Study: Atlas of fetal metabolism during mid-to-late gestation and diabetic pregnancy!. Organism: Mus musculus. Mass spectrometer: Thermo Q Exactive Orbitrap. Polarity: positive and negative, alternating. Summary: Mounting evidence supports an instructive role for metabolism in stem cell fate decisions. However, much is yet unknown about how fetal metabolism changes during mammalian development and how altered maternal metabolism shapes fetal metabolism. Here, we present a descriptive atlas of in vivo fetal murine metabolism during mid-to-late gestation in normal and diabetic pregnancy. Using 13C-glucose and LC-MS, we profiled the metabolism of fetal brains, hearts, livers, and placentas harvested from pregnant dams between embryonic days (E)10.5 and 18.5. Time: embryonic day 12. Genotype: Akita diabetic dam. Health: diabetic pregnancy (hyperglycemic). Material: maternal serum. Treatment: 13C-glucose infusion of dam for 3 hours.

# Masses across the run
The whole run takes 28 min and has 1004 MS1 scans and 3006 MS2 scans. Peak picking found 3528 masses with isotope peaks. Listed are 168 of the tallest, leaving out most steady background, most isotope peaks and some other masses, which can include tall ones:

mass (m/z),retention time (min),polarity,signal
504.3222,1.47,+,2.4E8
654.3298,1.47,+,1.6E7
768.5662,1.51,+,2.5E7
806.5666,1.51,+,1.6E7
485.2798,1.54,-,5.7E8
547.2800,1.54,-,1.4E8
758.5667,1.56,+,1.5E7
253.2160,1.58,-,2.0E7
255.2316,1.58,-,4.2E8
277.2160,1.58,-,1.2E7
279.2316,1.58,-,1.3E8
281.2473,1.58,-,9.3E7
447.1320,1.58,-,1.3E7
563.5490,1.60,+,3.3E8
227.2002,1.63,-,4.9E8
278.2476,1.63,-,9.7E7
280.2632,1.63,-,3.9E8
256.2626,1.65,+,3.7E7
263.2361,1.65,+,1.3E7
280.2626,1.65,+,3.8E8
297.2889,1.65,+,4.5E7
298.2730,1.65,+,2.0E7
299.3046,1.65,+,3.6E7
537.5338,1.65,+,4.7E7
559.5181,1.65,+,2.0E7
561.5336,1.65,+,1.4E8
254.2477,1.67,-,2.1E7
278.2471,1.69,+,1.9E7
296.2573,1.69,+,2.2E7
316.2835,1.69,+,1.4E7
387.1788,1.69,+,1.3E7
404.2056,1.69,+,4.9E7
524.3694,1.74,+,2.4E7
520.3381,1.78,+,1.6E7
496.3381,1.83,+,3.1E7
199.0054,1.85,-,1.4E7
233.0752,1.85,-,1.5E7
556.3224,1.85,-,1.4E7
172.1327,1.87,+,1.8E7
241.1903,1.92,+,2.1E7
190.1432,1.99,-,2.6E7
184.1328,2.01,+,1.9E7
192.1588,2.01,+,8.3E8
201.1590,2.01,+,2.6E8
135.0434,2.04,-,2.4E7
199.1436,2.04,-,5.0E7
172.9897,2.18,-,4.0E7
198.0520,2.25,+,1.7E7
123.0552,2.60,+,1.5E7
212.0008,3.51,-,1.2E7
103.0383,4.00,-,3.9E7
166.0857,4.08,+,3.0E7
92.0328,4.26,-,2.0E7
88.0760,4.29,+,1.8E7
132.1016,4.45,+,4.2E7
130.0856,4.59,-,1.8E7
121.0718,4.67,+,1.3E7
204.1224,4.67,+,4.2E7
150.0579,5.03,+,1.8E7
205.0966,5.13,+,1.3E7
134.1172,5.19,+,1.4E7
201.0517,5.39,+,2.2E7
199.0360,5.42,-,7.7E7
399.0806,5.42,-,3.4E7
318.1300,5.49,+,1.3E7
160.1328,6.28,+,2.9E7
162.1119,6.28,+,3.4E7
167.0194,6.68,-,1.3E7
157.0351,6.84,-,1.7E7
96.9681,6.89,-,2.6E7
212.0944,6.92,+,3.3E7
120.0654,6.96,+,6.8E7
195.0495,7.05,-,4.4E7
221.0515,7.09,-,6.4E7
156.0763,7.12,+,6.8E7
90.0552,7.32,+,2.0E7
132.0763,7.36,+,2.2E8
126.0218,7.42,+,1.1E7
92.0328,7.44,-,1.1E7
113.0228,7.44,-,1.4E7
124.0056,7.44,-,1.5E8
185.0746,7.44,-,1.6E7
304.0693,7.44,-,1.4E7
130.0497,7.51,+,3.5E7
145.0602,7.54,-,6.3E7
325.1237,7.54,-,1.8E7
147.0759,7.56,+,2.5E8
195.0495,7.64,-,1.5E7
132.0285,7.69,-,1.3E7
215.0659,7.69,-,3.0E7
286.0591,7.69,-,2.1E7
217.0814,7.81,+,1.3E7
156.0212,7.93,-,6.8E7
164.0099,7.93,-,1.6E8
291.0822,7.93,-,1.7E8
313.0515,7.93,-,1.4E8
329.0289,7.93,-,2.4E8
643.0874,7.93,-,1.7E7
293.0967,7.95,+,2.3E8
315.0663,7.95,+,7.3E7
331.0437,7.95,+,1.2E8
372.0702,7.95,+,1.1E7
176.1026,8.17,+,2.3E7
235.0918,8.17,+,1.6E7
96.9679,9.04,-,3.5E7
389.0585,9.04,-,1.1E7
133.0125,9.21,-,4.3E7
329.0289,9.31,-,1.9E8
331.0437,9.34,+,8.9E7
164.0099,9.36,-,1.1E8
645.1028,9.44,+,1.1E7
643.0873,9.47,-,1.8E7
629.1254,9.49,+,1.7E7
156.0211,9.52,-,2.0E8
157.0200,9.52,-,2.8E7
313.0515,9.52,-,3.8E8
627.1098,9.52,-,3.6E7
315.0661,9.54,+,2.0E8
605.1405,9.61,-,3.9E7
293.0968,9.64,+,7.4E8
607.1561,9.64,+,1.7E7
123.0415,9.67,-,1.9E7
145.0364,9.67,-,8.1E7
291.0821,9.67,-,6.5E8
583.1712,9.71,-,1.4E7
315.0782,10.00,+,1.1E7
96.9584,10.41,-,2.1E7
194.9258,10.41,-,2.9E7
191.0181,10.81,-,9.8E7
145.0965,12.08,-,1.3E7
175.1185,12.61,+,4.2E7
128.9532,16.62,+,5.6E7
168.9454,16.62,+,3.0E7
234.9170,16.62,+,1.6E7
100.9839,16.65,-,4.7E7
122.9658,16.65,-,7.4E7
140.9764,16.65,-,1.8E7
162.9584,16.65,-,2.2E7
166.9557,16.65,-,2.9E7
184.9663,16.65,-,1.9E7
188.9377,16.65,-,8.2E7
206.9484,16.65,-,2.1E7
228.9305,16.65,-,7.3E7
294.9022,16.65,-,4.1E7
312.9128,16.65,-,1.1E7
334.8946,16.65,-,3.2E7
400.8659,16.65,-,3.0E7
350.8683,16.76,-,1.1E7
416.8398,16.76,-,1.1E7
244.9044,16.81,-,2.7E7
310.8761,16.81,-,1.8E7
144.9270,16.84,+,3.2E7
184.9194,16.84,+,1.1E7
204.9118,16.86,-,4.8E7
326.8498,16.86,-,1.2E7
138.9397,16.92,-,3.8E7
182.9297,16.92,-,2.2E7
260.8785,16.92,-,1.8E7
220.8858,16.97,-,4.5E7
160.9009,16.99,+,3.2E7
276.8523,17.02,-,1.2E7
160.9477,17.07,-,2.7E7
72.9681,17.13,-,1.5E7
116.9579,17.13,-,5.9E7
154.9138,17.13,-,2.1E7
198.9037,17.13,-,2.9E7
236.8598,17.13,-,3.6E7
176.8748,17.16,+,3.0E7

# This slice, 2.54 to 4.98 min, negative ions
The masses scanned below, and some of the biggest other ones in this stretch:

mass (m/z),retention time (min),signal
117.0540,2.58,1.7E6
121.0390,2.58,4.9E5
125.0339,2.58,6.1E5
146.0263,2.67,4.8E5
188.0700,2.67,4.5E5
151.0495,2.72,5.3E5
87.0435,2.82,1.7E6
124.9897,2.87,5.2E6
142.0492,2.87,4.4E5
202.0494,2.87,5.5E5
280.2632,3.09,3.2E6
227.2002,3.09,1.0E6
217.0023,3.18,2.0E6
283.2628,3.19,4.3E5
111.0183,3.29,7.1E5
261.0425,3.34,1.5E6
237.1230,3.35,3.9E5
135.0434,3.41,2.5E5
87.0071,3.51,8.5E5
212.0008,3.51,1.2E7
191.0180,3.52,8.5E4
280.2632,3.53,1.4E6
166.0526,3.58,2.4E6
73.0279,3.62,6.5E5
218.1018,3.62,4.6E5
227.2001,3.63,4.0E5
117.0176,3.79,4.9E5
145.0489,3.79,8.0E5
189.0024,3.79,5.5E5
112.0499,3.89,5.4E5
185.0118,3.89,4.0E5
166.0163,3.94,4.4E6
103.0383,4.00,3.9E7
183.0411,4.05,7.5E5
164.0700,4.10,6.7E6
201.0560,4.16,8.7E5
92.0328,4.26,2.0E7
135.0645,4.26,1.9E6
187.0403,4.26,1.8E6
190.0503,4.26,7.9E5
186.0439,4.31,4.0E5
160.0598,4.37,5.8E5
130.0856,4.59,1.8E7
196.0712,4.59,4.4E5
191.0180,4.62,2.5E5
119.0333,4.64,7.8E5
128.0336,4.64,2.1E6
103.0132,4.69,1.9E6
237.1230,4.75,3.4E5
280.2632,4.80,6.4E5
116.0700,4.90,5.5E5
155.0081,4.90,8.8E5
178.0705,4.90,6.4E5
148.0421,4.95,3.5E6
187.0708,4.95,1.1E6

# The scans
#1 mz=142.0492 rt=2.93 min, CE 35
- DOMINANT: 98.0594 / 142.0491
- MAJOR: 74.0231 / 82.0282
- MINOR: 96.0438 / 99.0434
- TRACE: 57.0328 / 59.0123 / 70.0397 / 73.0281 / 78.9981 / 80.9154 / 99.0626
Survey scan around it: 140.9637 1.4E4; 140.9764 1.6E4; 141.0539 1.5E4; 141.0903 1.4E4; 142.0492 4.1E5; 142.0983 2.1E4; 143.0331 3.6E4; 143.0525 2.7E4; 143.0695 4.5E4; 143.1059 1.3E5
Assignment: Mass differences fit HNCO to 99.0434, CO2 to 98.0594, CH2O2 to 96.0438, C2H4O2 to 82.0282.

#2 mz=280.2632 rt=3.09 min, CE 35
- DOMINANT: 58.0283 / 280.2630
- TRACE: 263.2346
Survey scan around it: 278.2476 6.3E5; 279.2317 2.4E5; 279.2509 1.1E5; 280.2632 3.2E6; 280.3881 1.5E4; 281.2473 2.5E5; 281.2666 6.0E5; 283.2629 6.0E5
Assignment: Tentative composition C18H34NO-.

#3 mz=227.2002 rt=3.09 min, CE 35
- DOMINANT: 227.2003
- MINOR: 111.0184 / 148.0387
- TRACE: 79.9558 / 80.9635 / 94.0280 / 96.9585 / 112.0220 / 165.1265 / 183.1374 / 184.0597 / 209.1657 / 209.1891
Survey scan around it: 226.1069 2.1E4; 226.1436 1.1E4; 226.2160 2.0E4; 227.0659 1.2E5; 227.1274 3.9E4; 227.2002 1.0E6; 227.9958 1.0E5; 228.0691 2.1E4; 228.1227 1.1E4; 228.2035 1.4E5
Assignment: Tentative composition C14H27O2-. This scan alone may not settle the call.

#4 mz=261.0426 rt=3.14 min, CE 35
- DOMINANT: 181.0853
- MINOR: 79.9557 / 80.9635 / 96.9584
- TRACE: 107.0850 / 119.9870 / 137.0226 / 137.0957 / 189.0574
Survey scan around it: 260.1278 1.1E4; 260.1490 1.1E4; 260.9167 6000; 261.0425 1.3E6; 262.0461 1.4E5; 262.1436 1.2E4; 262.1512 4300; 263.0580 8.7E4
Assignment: Tentative composition C10H13O6S-.

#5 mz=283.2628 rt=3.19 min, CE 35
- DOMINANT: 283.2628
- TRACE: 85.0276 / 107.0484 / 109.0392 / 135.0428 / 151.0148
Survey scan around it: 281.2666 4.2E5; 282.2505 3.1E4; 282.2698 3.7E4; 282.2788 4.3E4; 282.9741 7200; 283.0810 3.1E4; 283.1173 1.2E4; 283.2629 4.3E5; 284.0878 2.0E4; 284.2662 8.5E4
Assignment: Likely formula C18H36O2 ([M-H]-, ion C18H35O2-).

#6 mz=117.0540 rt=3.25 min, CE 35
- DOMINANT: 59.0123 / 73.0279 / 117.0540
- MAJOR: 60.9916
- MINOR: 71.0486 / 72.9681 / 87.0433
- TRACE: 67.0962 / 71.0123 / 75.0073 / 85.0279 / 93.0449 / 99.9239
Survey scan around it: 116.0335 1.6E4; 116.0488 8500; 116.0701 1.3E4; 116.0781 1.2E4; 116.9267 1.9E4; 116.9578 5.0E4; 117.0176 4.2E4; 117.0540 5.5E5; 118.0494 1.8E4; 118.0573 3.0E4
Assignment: Mass differences fit CH2O to 87.0433, CH2O2 to 71.0486, C4H8 to 60.9916.

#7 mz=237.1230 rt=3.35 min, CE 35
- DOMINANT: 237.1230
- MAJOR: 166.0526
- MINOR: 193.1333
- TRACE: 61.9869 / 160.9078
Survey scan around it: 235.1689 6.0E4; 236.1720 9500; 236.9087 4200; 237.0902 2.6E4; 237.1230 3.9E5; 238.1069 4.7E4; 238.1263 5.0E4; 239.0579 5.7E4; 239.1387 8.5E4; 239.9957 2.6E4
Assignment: Tentative composition C12H17N2O3-. This scan alone may not settle the call.

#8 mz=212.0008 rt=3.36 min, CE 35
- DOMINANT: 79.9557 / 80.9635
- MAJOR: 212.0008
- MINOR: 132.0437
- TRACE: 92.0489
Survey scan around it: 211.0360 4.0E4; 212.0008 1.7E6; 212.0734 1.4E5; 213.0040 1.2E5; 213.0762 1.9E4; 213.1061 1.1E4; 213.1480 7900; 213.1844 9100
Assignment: The ion is C8H6NO4S-. This scan alone may not settle the call. Some main peaks are unassigned, so the spectrum may be mixed.

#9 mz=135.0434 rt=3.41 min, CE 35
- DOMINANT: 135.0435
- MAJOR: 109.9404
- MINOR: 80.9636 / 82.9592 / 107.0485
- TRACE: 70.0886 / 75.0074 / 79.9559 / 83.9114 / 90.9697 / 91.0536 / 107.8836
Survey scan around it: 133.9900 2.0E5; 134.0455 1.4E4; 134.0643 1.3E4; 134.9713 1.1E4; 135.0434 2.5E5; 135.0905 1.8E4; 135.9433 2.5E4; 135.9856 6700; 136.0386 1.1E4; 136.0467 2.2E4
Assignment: Mass differences fit CO to 107.0485, CO2 to 91.0536.

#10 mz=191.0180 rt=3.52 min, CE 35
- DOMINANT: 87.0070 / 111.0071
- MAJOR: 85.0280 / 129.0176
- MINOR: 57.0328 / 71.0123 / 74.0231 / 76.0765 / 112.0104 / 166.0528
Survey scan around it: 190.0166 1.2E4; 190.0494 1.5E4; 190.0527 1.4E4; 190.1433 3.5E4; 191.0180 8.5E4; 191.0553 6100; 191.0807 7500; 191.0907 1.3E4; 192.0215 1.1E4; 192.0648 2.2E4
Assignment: Tentative composition C6H7O7-. This scan alone may not settle the call. Some main peaks are unassigned, so the spectrum may be mixed.

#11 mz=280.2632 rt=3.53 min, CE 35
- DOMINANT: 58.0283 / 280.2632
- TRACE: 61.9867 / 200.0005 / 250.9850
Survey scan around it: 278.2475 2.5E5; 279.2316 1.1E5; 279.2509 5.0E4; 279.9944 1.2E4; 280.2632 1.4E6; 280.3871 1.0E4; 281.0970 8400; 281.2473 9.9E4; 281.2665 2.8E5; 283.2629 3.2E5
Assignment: Tentative composition C18H34NO-.

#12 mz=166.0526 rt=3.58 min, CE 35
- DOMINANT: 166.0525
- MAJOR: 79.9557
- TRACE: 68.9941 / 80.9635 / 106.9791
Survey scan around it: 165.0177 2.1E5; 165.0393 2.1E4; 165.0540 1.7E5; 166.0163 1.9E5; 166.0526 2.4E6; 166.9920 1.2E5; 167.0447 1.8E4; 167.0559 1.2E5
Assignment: Reads as inorganic or metal-containing ion. This scan alone may not settle the call. (p = 0.78)

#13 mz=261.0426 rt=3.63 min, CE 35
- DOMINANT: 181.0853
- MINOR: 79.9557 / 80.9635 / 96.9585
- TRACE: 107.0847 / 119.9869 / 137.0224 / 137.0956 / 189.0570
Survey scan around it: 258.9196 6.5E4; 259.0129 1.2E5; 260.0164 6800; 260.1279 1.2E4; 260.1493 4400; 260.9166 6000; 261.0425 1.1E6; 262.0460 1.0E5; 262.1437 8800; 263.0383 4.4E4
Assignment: Tentative composition C10H13O6S-.

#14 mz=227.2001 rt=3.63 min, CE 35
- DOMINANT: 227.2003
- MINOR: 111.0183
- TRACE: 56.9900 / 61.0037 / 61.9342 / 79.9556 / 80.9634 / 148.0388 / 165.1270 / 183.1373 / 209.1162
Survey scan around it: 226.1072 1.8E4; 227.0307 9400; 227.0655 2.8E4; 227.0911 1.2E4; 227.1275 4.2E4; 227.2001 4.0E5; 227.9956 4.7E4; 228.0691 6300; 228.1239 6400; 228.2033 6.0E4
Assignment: Tentative composition C14H27O2-. This scan alone may not settle the call.

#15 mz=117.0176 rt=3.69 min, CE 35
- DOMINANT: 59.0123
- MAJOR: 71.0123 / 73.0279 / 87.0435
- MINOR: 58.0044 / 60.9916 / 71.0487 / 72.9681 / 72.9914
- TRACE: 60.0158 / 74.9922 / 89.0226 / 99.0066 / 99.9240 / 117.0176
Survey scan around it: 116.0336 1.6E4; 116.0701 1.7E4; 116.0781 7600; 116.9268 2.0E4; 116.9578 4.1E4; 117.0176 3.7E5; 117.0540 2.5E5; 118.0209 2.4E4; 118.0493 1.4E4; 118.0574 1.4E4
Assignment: Mass differences fit CO2 to 73.0279, CH2O2 to 71.0123.

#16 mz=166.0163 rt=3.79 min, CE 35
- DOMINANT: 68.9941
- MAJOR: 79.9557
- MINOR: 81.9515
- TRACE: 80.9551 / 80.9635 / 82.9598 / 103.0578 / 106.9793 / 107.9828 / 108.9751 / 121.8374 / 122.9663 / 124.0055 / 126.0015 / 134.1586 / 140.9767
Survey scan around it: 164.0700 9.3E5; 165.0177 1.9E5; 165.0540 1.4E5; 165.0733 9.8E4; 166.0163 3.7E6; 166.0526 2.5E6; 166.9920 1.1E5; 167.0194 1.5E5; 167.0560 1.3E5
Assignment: Reads as inorganic or metal-containing ion. (p = 0.80)

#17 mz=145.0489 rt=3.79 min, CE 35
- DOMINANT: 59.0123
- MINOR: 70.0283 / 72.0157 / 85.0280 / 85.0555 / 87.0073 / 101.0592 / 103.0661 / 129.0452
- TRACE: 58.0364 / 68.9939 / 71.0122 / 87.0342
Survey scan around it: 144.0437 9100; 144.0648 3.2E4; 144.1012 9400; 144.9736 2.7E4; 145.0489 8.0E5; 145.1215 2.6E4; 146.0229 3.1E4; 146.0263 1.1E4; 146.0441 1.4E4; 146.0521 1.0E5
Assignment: Tentative composition C6H9O4-. The call may need more than this one scan. Some main peaks are unassigned, so the spectrum may be mixed.

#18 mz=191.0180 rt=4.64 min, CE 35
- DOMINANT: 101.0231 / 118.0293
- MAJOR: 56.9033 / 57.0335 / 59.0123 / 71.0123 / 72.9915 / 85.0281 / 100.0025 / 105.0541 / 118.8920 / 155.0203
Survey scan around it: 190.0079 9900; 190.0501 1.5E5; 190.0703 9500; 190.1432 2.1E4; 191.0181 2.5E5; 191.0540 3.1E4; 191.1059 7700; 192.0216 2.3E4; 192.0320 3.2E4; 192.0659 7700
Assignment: Likely formula C6H8O7 ([M-H]-, ion C6H7O7-). Some main peaks are unassigned, so the spectrum may be mixed.

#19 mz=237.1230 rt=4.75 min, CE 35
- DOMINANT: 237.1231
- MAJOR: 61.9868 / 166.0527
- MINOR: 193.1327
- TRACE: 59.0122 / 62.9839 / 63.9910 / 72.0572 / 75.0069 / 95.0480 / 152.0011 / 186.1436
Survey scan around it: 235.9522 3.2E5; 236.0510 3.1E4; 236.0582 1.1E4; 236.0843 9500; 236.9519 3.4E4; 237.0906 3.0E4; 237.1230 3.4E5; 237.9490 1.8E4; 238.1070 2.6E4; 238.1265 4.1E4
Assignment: Tentative composition C12H17N2O3-. This scan alone may not settle the call.

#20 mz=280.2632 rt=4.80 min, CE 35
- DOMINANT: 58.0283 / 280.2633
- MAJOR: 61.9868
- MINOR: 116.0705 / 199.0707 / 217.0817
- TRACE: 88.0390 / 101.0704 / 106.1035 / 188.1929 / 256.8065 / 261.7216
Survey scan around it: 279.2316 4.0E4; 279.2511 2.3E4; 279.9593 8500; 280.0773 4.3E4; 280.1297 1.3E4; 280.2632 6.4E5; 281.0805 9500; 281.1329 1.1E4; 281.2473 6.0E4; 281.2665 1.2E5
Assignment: Tentative composition C18H34NO-. This scan alone may not settle the call. Some main peaks are unassigned, so the spectrum may be mixed.

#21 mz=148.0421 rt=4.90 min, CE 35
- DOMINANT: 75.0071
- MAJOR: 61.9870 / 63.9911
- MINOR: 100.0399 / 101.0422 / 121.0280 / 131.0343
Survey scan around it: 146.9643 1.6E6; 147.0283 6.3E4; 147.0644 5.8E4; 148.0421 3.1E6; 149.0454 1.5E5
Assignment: The ion is C5H10NO2S-. This scan alone may not settle the call. Some main peaks are unassigned, so the spectrum may be mixed.

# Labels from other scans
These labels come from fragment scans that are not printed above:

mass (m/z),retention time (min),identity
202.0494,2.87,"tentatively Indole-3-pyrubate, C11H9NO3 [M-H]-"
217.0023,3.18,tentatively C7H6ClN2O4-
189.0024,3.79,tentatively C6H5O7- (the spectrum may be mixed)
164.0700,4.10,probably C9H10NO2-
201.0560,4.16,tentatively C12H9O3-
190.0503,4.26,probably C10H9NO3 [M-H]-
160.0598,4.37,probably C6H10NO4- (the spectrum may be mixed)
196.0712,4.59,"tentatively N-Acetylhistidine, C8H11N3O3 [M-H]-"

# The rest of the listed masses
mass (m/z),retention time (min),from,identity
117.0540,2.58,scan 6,unassigned
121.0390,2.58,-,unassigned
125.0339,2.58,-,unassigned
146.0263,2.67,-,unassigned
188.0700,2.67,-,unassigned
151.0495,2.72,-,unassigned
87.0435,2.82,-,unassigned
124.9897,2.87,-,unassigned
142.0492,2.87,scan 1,unassigned
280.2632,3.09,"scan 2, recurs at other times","tentatively C18H34NO- (perhaps background, or a peak's tail)"
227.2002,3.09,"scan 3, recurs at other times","tentatively C14H27O2- (perhaps background, or a peak's tail)"
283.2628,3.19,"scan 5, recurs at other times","probably C18H36O2 [M-H]- (perhaps background, or a peak's tail)"
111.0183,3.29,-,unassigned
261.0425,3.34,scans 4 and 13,tentatively C10H13O6S-
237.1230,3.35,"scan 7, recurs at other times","tentatively C12H17N2O3- (perhaps background, or a peak's tail)"
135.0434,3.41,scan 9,unassigned
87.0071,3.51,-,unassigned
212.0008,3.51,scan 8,probably C8H6NO4S- (the spectrum may be mixed)
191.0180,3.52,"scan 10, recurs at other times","tentatively C6H7O7- (the spectrum may be mixed) (perhaps background, or a peak's tail)"
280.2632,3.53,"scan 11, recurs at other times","tentatively C18H34NO- (perhaps background, or a peak's tail)"
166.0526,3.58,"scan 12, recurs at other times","probably an inorganic or metal-containing ion (perhaps background, or a peak's tail)"
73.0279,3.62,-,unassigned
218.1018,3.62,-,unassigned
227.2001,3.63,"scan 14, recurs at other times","tentatively C14H27O2- (perhaps background, or a peak's tail)"
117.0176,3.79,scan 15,unassigned
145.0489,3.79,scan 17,tentatively C6H9O4- (the spectrum may be mixed)
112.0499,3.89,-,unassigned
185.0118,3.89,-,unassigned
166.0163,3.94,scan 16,probably an inorganic or metal-containing ion
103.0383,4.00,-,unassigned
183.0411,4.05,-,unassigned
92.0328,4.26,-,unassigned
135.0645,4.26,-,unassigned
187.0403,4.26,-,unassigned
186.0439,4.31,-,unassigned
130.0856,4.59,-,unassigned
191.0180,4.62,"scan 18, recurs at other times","probably C6H8O7 [M-H]- (the spectrum may be mixed) (perhaps background, or a peak's tail)"
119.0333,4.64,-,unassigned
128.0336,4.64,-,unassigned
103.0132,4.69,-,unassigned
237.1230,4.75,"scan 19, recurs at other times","tentatively C12H17N2O3- (perhaps background, or a peak's tail)"
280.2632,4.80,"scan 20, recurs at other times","tentatively C18H34NO- (the spectrum may be mixed) (perhaps background, or a peak's tail)"
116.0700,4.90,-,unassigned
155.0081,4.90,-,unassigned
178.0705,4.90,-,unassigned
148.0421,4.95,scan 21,probably C5H10NO2S- (the spectrum may be mixed)
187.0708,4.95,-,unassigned